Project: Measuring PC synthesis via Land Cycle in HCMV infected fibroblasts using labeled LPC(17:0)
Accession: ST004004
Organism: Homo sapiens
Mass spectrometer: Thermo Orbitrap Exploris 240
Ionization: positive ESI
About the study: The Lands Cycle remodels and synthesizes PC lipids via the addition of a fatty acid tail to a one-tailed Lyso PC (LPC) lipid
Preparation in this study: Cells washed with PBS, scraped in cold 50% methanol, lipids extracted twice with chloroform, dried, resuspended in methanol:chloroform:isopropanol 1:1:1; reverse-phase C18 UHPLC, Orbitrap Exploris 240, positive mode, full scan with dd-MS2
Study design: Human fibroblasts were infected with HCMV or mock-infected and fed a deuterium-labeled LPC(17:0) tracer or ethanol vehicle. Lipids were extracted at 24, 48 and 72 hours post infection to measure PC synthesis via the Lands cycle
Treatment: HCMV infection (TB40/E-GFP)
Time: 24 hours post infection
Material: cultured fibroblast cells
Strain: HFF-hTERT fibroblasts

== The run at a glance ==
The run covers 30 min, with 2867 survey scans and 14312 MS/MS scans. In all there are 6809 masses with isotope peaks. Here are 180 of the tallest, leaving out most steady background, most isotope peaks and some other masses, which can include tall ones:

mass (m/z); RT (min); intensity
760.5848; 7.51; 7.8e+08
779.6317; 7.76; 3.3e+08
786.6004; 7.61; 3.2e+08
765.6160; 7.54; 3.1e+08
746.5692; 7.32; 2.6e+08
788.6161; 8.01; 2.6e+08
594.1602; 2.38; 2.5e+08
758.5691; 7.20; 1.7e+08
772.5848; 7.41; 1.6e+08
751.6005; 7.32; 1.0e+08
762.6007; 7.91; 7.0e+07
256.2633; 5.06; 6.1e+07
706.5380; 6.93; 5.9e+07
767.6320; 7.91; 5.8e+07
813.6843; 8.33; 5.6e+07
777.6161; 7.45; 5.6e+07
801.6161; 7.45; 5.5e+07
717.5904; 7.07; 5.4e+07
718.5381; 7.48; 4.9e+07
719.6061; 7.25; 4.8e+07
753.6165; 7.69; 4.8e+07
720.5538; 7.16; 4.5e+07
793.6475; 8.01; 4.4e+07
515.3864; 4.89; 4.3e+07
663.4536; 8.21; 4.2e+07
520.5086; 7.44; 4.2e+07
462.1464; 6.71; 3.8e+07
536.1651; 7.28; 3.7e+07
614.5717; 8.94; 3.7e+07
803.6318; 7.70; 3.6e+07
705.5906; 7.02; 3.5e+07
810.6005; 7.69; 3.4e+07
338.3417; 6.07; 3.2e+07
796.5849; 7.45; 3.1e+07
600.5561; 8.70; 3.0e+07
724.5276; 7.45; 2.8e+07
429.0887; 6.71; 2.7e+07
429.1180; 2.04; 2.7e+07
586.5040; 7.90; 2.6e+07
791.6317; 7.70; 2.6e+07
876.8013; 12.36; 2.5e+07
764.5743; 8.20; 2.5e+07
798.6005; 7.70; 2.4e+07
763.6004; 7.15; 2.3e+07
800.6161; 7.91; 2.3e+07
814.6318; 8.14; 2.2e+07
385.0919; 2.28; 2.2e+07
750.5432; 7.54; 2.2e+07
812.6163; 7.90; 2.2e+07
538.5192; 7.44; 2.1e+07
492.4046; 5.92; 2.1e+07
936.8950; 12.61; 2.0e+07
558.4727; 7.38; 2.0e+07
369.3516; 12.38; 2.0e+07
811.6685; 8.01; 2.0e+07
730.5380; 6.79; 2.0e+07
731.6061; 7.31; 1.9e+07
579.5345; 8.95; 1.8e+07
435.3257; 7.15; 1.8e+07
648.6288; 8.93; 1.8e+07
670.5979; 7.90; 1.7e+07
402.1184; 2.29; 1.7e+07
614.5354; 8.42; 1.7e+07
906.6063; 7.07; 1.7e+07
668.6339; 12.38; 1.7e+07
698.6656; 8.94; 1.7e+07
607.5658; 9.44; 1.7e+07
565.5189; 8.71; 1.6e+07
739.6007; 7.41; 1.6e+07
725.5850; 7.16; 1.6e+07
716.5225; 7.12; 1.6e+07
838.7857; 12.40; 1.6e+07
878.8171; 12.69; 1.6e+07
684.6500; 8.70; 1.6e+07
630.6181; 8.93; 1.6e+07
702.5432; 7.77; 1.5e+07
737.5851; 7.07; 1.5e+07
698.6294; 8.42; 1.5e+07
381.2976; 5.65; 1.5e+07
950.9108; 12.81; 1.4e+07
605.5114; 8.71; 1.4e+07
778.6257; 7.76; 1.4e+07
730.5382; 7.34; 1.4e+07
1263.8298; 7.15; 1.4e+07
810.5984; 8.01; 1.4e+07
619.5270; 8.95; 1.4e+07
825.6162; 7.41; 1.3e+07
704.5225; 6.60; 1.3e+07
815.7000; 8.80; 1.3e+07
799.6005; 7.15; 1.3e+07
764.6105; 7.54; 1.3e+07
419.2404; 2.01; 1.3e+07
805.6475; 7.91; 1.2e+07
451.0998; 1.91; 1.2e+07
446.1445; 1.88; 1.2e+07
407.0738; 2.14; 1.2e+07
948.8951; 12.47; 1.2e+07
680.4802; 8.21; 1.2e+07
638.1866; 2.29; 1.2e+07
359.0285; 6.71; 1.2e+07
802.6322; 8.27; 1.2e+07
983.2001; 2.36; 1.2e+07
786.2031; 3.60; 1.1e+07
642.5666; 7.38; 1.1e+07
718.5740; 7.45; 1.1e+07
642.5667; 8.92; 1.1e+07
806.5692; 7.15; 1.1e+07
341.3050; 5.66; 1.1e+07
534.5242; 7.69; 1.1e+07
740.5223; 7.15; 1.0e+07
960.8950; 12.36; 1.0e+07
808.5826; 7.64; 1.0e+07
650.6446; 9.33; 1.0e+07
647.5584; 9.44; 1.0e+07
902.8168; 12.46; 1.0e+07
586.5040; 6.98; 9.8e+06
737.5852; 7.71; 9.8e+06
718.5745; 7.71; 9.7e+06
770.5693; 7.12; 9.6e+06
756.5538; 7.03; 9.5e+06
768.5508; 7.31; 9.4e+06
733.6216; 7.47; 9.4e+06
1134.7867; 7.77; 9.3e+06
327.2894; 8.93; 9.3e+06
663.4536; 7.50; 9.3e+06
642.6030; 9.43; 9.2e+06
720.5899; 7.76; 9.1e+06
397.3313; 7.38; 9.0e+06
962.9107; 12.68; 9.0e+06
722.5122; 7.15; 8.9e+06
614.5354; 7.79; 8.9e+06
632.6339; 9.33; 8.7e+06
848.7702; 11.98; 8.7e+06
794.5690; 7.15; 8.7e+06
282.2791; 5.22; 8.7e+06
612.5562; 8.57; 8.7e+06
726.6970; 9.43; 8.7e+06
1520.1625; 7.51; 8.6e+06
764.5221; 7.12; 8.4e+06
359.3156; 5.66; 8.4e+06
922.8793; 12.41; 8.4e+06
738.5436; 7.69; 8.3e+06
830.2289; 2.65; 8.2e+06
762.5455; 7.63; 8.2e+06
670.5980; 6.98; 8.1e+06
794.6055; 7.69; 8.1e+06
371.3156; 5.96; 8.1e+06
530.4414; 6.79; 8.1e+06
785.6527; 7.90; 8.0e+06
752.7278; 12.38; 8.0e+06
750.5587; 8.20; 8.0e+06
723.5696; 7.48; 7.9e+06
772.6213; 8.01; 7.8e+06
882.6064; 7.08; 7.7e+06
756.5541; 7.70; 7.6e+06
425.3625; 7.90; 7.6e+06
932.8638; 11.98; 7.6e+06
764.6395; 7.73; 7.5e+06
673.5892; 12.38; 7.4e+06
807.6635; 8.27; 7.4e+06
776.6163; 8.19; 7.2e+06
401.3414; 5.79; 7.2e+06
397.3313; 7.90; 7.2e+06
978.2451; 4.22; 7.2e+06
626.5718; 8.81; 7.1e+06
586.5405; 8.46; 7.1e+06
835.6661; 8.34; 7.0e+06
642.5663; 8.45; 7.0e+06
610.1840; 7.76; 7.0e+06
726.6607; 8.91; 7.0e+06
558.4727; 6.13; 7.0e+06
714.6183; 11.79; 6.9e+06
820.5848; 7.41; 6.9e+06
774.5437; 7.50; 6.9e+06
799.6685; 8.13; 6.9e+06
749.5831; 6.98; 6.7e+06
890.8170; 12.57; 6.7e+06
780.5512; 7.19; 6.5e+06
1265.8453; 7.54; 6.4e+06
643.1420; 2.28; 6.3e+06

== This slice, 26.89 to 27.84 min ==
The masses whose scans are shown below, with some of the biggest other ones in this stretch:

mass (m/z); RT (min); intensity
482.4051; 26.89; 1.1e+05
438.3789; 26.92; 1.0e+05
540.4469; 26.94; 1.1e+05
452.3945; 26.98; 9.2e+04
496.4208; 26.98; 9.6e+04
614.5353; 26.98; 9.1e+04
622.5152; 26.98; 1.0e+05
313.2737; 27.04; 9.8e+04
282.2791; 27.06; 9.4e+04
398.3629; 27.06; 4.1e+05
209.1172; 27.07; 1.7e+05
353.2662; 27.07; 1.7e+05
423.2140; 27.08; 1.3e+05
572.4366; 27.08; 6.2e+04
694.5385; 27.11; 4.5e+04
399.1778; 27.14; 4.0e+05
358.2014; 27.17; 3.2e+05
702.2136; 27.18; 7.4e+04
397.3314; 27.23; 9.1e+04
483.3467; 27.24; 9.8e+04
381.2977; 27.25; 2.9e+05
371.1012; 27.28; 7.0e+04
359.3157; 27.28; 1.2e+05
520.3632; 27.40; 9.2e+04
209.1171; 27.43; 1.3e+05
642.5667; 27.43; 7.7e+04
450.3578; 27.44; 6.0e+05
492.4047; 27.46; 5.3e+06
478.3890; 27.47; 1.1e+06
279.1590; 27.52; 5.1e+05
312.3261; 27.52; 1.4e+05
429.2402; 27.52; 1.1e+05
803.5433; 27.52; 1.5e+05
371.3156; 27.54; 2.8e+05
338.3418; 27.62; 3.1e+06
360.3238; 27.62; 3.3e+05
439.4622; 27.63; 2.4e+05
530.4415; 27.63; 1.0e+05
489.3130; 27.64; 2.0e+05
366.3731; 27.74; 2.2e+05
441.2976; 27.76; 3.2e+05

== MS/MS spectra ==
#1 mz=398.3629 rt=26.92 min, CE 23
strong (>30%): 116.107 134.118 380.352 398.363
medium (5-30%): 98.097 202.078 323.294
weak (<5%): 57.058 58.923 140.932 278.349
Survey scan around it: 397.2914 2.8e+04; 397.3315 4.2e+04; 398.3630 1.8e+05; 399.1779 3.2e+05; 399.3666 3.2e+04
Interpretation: Mass differences fit H2O to 380.352. Fragments: 380.352 C24H46NO2+, 323.294 C21H39O2+, 134.118 C6H16NO2+, 116.107 C6H14NO+, 98.097 C6H12N+. A weak lead: FA 18:1 amide of diisopropanolamine, C24H47NO3, [M+H]+.

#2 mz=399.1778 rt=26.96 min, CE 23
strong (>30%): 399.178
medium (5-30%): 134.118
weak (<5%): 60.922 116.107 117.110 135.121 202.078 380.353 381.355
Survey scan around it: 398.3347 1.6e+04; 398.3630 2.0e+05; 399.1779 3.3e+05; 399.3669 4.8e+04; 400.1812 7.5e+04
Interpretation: No formula scored well. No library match.

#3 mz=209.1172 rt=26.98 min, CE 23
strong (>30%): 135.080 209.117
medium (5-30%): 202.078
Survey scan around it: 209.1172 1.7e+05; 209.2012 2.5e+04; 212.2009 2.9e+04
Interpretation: Likely formula C12H16O3 ([M+H]+, ion C12H17O3+).

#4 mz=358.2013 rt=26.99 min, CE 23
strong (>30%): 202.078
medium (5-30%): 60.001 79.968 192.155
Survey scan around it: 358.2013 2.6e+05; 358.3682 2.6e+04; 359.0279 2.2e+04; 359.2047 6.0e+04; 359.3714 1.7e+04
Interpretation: Best ion formula, uncertain: C21H28NO4+. A better scan would help confirm this.

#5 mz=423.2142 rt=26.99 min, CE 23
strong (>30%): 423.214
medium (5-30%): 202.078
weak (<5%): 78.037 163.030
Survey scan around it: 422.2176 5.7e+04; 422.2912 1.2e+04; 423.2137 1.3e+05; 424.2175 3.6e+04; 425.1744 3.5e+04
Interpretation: Best ion formula, uncertain: C24H32NaO5+. Another ion of the same compound would help confirm this.

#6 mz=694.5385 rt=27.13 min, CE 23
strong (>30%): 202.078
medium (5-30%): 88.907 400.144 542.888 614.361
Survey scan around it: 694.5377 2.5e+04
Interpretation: Ranked ion formulas (unconfirmed): C37H77NO8P+ 0.10. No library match.

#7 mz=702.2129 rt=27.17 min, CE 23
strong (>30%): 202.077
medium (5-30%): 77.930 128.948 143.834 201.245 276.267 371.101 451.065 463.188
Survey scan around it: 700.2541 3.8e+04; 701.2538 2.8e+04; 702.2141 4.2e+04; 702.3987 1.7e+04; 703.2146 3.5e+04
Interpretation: Best formula C38H32FN7O2S2 as [M+H]+; not identified further.

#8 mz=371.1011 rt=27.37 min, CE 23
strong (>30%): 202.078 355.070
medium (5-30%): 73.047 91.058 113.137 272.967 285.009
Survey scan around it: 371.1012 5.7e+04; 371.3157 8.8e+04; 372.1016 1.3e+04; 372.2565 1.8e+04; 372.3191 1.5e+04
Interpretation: No formula scored well. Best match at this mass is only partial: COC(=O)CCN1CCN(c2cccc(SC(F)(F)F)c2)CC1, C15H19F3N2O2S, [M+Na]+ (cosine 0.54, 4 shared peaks). The spectrum may be mixed.

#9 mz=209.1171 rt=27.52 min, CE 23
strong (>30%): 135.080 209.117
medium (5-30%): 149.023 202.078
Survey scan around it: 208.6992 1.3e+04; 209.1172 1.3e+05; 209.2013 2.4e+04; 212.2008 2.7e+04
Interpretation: Likely formula C12H16O3 ([M+H]+, ion C12H17O3+).

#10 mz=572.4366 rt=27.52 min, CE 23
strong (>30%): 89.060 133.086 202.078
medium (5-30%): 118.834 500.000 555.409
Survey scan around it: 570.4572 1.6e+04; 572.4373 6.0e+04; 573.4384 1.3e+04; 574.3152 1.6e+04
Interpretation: Mass differences fit NH3 to 555.409. Best ion formula, uncertain: C28H62NO10+. A better scan would help confirm this.

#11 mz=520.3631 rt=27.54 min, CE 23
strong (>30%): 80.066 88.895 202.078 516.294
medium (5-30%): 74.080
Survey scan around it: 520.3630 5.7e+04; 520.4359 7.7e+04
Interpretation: Best ion formula, uncertain: C30H50NO6+. Much of the strong signal is not assigned to this ion. The spectrum may be mixed.

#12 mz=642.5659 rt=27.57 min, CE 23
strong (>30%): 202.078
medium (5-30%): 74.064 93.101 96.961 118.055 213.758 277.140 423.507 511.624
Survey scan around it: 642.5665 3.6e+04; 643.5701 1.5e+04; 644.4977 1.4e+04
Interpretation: Best ion formula, uncertain: C38H76NO6+. A better scan would help confirm this. Much of the strong signal is not assigned to this ion.

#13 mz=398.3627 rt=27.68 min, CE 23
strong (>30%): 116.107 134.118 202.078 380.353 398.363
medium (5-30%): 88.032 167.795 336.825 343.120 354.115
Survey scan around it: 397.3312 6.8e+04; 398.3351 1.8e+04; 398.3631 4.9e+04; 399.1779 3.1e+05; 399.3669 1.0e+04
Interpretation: Mass differences fit H2O to 380.353. Assigned product ions: 380.353 C24H46NO2+, 134.118 C6H16NO2+, 116.107 C6H14NO+. Likely formula C24H47NO3 ([M+H]+, ion C24H48NO3+). Likely class: Fatty Acyls.

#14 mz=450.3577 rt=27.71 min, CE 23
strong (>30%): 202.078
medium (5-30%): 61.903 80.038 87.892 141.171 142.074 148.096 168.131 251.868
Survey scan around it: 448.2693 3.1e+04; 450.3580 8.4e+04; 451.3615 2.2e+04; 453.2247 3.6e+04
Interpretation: Best ion formula, uncertain: C27H48NO4+. Much of the strong signal is not assigned to this ion.

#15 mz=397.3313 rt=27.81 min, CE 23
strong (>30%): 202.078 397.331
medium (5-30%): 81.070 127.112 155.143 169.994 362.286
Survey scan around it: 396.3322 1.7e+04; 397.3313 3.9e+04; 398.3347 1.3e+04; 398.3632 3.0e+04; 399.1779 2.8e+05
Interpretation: Assigned product ions: 155.143 C10H19O+, 127.112 C8H15O+, 81.070 C6H9+. Best ion formula, uncertain: C24H45O4+.

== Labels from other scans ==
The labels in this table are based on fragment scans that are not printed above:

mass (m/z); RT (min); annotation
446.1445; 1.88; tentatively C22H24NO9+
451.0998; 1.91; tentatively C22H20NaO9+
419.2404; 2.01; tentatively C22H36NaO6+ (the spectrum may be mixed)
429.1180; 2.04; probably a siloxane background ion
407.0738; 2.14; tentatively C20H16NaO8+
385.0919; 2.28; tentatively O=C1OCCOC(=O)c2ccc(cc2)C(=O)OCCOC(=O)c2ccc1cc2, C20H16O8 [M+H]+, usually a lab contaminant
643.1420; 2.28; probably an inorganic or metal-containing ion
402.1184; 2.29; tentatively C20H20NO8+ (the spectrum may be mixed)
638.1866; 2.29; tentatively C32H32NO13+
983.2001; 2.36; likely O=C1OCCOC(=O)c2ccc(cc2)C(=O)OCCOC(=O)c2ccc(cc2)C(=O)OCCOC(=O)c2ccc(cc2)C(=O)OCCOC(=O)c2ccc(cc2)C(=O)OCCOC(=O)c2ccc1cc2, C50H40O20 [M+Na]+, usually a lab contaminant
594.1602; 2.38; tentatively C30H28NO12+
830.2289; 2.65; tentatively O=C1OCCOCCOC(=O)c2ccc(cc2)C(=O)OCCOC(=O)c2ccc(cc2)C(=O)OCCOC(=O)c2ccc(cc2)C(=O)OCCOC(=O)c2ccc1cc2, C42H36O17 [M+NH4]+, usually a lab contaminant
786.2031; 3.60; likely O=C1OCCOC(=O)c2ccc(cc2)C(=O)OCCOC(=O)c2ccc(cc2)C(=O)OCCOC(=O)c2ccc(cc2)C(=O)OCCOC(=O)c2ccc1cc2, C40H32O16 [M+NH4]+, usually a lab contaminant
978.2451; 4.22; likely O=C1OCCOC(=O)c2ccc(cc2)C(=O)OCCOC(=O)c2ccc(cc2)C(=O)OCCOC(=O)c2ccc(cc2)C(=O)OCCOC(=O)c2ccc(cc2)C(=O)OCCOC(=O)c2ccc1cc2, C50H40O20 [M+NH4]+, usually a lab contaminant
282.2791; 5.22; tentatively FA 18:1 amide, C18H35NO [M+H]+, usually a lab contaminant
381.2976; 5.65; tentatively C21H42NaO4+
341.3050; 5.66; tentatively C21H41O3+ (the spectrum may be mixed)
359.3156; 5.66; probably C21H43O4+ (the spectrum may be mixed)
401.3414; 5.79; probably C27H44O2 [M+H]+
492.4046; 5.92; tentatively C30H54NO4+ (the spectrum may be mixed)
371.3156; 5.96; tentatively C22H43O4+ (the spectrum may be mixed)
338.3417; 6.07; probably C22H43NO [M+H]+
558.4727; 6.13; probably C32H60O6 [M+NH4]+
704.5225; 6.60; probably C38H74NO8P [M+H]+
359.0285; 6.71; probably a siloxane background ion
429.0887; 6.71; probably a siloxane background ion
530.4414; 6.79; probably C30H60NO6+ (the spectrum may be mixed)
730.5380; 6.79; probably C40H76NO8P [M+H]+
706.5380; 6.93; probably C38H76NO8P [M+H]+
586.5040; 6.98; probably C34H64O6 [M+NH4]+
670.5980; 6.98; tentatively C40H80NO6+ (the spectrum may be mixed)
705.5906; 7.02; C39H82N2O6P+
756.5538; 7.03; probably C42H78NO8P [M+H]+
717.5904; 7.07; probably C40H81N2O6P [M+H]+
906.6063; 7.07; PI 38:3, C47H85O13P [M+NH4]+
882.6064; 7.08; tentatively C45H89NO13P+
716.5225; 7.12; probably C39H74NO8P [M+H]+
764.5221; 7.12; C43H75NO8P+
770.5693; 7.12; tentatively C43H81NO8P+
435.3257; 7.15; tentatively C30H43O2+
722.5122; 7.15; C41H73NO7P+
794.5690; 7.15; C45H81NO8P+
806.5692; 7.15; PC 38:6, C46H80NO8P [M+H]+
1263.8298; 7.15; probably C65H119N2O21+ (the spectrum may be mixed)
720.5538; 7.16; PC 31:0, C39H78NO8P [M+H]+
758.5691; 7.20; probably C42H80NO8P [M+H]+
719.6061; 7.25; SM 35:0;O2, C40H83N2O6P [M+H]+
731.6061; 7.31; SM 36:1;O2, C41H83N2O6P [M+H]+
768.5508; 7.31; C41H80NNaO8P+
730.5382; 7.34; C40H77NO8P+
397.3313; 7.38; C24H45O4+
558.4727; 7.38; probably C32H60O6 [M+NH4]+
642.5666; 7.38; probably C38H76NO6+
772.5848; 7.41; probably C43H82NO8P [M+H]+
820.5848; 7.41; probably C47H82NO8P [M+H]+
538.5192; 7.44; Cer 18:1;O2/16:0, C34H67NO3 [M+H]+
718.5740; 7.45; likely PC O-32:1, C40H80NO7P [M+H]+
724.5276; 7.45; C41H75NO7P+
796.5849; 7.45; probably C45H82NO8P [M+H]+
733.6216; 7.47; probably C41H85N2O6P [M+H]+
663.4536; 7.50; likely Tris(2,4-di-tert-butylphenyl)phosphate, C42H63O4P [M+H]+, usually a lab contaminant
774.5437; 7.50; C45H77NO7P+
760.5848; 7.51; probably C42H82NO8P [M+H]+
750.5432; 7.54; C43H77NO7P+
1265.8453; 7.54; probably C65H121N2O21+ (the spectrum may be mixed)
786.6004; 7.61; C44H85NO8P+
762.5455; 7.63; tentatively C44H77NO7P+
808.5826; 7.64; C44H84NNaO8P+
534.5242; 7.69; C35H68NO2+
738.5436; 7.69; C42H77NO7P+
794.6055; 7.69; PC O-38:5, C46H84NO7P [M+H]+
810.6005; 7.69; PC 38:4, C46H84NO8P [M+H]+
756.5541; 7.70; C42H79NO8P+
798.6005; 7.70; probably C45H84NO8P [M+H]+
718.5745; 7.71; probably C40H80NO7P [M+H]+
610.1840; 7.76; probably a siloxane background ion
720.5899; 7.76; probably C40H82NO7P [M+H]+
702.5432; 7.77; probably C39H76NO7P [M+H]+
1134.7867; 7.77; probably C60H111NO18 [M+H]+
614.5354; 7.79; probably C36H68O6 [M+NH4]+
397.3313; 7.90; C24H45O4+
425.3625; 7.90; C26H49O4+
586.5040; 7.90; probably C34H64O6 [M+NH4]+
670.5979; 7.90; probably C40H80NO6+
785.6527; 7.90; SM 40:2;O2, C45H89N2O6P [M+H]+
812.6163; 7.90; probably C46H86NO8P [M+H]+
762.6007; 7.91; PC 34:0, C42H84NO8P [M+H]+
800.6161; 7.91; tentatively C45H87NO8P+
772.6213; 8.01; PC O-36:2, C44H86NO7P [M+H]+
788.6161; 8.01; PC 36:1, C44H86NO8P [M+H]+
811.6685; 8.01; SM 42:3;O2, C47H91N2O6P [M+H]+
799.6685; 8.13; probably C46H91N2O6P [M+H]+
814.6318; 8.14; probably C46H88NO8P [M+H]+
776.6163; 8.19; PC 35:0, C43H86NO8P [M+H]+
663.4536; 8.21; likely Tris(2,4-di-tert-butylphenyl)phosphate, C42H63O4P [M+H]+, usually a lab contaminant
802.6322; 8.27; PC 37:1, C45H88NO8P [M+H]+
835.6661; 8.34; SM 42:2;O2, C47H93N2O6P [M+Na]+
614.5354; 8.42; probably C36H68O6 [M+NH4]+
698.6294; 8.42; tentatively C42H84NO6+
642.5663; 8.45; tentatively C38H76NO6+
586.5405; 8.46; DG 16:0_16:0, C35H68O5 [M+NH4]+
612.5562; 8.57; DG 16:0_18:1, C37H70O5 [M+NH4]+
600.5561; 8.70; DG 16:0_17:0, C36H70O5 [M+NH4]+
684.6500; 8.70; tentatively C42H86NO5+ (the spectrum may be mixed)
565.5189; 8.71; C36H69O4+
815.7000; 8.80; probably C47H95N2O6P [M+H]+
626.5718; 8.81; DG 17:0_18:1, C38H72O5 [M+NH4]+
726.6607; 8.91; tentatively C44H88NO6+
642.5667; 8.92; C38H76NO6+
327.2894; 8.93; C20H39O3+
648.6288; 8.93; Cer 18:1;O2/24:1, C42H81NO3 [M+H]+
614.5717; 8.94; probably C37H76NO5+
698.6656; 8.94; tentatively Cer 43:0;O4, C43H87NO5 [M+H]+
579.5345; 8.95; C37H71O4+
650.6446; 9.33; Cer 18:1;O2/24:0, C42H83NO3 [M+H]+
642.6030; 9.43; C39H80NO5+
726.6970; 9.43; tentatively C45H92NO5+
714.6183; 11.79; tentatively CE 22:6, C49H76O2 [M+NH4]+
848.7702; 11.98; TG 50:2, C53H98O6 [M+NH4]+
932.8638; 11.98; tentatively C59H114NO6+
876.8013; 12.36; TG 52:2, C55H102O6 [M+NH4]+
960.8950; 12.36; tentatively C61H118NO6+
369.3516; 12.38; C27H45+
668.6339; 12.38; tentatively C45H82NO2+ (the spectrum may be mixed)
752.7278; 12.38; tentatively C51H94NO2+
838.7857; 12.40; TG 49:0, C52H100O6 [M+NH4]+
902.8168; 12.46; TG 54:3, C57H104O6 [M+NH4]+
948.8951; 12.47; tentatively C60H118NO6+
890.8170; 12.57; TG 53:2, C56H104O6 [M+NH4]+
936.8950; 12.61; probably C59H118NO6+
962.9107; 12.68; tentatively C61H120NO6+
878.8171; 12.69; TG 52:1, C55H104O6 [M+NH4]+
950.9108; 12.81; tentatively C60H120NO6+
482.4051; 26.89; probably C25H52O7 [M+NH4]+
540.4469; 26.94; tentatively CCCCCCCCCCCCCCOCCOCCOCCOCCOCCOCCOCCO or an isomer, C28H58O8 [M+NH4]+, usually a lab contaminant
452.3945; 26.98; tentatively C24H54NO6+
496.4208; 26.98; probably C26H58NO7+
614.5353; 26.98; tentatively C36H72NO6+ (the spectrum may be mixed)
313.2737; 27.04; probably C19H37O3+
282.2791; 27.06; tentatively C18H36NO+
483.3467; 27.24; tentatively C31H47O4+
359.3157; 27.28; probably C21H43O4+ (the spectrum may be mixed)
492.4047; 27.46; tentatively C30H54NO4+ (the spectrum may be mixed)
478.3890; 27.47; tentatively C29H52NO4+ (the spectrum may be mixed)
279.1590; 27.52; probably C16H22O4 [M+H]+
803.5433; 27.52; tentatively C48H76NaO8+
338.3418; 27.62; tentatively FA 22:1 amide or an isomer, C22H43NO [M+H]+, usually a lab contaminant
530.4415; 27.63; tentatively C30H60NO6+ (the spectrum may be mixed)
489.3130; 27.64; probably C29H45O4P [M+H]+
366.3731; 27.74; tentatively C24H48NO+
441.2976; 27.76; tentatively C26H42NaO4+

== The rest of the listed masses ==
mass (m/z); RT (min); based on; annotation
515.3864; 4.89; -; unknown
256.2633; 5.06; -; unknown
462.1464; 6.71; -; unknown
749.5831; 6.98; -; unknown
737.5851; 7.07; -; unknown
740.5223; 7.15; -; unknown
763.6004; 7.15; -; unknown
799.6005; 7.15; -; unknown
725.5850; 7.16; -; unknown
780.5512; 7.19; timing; probably [M+Na]+ of the molecule that gives 758.5691 (C42H80NO8P)
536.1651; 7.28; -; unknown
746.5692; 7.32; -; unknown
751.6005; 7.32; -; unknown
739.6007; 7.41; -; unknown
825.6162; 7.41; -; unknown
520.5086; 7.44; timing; probably [M+H-H2O]+ of the molecule that gives 538.5192 (Cer 18:1;O2/16:0)
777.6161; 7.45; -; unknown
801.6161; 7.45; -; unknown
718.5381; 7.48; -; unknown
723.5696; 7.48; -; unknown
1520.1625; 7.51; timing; probably [2M+H]+ of the molecule that gives 760.5848 (C42H82NO8P)
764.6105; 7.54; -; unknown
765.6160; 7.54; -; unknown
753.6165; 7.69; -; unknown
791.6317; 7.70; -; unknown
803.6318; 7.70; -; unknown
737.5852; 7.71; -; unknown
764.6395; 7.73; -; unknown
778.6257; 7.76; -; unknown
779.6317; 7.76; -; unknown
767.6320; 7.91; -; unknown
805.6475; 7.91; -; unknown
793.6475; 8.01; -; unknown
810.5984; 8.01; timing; probably [M+Na]+ of the molecule that gives 788.6161 (PC 36:1)
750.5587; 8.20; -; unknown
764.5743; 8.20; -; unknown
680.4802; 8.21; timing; probably [M+NH4]+ of the molecule that gives 663.4536 (likely Tris(2,4-di-tert-butylphenyl)phosphate), usually a lab contaminant
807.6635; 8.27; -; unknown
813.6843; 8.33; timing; probably [M+H]+ of the molecule that gives 835.6661 (SM 42:2;O2)
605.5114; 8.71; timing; probably [M+Na]+ of the molecule that gives 600.5561 (DG 16:0_17:0)
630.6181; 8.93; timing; probably [M+H-H2O]+ of the molecule that gives 648.6288 (Cer 18:1;O2/24:1)
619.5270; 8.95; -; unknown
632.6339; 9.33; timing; probably [M+H-H2O]+ of the molecule that gives 650.6446 (Cer 18:1;O2/24:0)
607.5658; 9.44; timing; probably [M+H-H2O]+ of the molecule that gives 642.6030 (C39H76O5)
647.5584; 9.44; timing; probably [M+Na]+ of the molecule that gives 642.6030 (C39H76O5)
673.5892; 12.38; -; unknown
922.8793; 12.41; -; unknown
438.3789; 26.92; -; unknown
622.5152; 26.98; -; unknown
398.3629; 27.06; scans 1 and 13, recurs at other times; tentatively FA 18:1 amide of diisopropanolamine, C24H47NO3 [M+H]+, usually a lab contaminant (perhaps background, or a peak's tail)
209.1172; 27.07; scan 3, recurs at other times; probably C12H16O3 [M+H]+ (perhaps background, or a peak's tail)
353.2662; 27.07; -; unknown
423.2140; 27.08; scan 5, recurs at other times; tentatively C24H32NaO5+ (perhaps background, or a peak's tail)
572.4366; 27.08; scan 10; tentatively C28H62NO10+
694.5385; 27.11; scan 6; unknown
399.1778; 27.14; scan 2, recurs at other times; unknown (perhaps background, or a peak's tail)
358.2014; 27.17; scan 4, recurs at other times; tentatively C21H28NO4+ (perhaps background, or a peak's tail)
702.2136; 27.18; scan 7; probably C38H32FN7O2S2 [M+H]+
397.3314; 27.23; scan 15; tentatively C24H45O4+
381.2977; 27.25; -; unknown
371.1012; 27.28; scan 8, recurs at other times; unknown (perhaps background, or a peak's tail)
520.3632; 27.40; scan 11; tentatively C30H50NO6+ (the spectrum may be mixed)
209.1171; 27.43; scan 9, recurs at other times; probably C12H16O3 [M+H]+ (perhaps background, or a peak's tail)
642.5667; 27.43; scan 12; tentatively C38H76NO6+ (the spectrum may be mixed)
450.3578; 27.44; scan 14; tentatively C27H48NO4+ (the spectrum may be mixed)
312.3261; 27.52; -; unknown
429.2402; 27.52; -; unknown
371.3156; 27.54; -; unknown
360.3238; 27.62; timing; probably [M+Na]+ of the molecule that gives 338.3418 (tentatively FA 22:1 amide or an isomer), usually a lab contaminant
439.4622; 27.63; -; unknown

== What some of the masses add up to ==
- At 7.20 min, 2 masses probably come from one molecule, C42H80NO8P: 758.5691 [M+H]+ and 780.5512 [M+Na]+.
- At 7.44 min, 2 masses probably come from one molecule, Cer 18:1;O2/16:0 (C34H67NO3): 538.5192 [M+H]+ and 520.5086 [M+H-H2O]+.
- At 7.51 min, 2 masses probably come from one molecule, C42H82NO8P: 760.5848 [M+H]+ and 1520.1625 [2M+H]+.
- At 8.01 min, 2 masses probably come from one molecule, PC 36:1 (C44H86NO8P): 788.6161 [M+H]+ and 810.5984 [M+Na]+.
- At 8.21 min, 2 masses probably come from one molecule, likely Tris(2,4-di-tert-butylphenyl)phosphate (C42H63O4P), usually a lab contaminant: 663.4536 [M+H]+ and 680.4802 [M+NH4]+.
- At 8.34 min, 2 masses probably come from one molecule, SM 42:2;O2 (C47H93N2O6P): 835.6661 [M+Na]+ and 813.6843 [M+H]+.
- At 8.70 min, 2 masses probably come from one molecule, DG 16:0_17:0 (C36H70O5): 600.5561 [M+NH4]+ and 605.5114 [M+Na]+.
- At 8.93 min, 2 masses probably come from one molecule, Cer 18:1;O2/24:1 (C42H81NO3): 648.6288 [M+H]+ and 630.6181 [M+H-H2O]+.
- At 9.33 min, 2 masses probably come from one molecule, Cer 18:1;O2/24:0 (C42H83NO3): 650.6446 [M+H]+ and 632.6339 [M+H-H2O]+.
- At 9.43 min, 3 masses probably come from one molecule, C39H76O5: 642.6030 [M+NH4]+, 647.5584 [M+Na]+ and 607.5658 [M+H-H2O]+.
- At 27.62 min, 2 masses probably come from one molecule, tentatively FA 22:1 amide or an isomer (C22H43NO), usually a lab contaminant: 338.3418 [M+H]+ and 360.3238 [M+Na]+.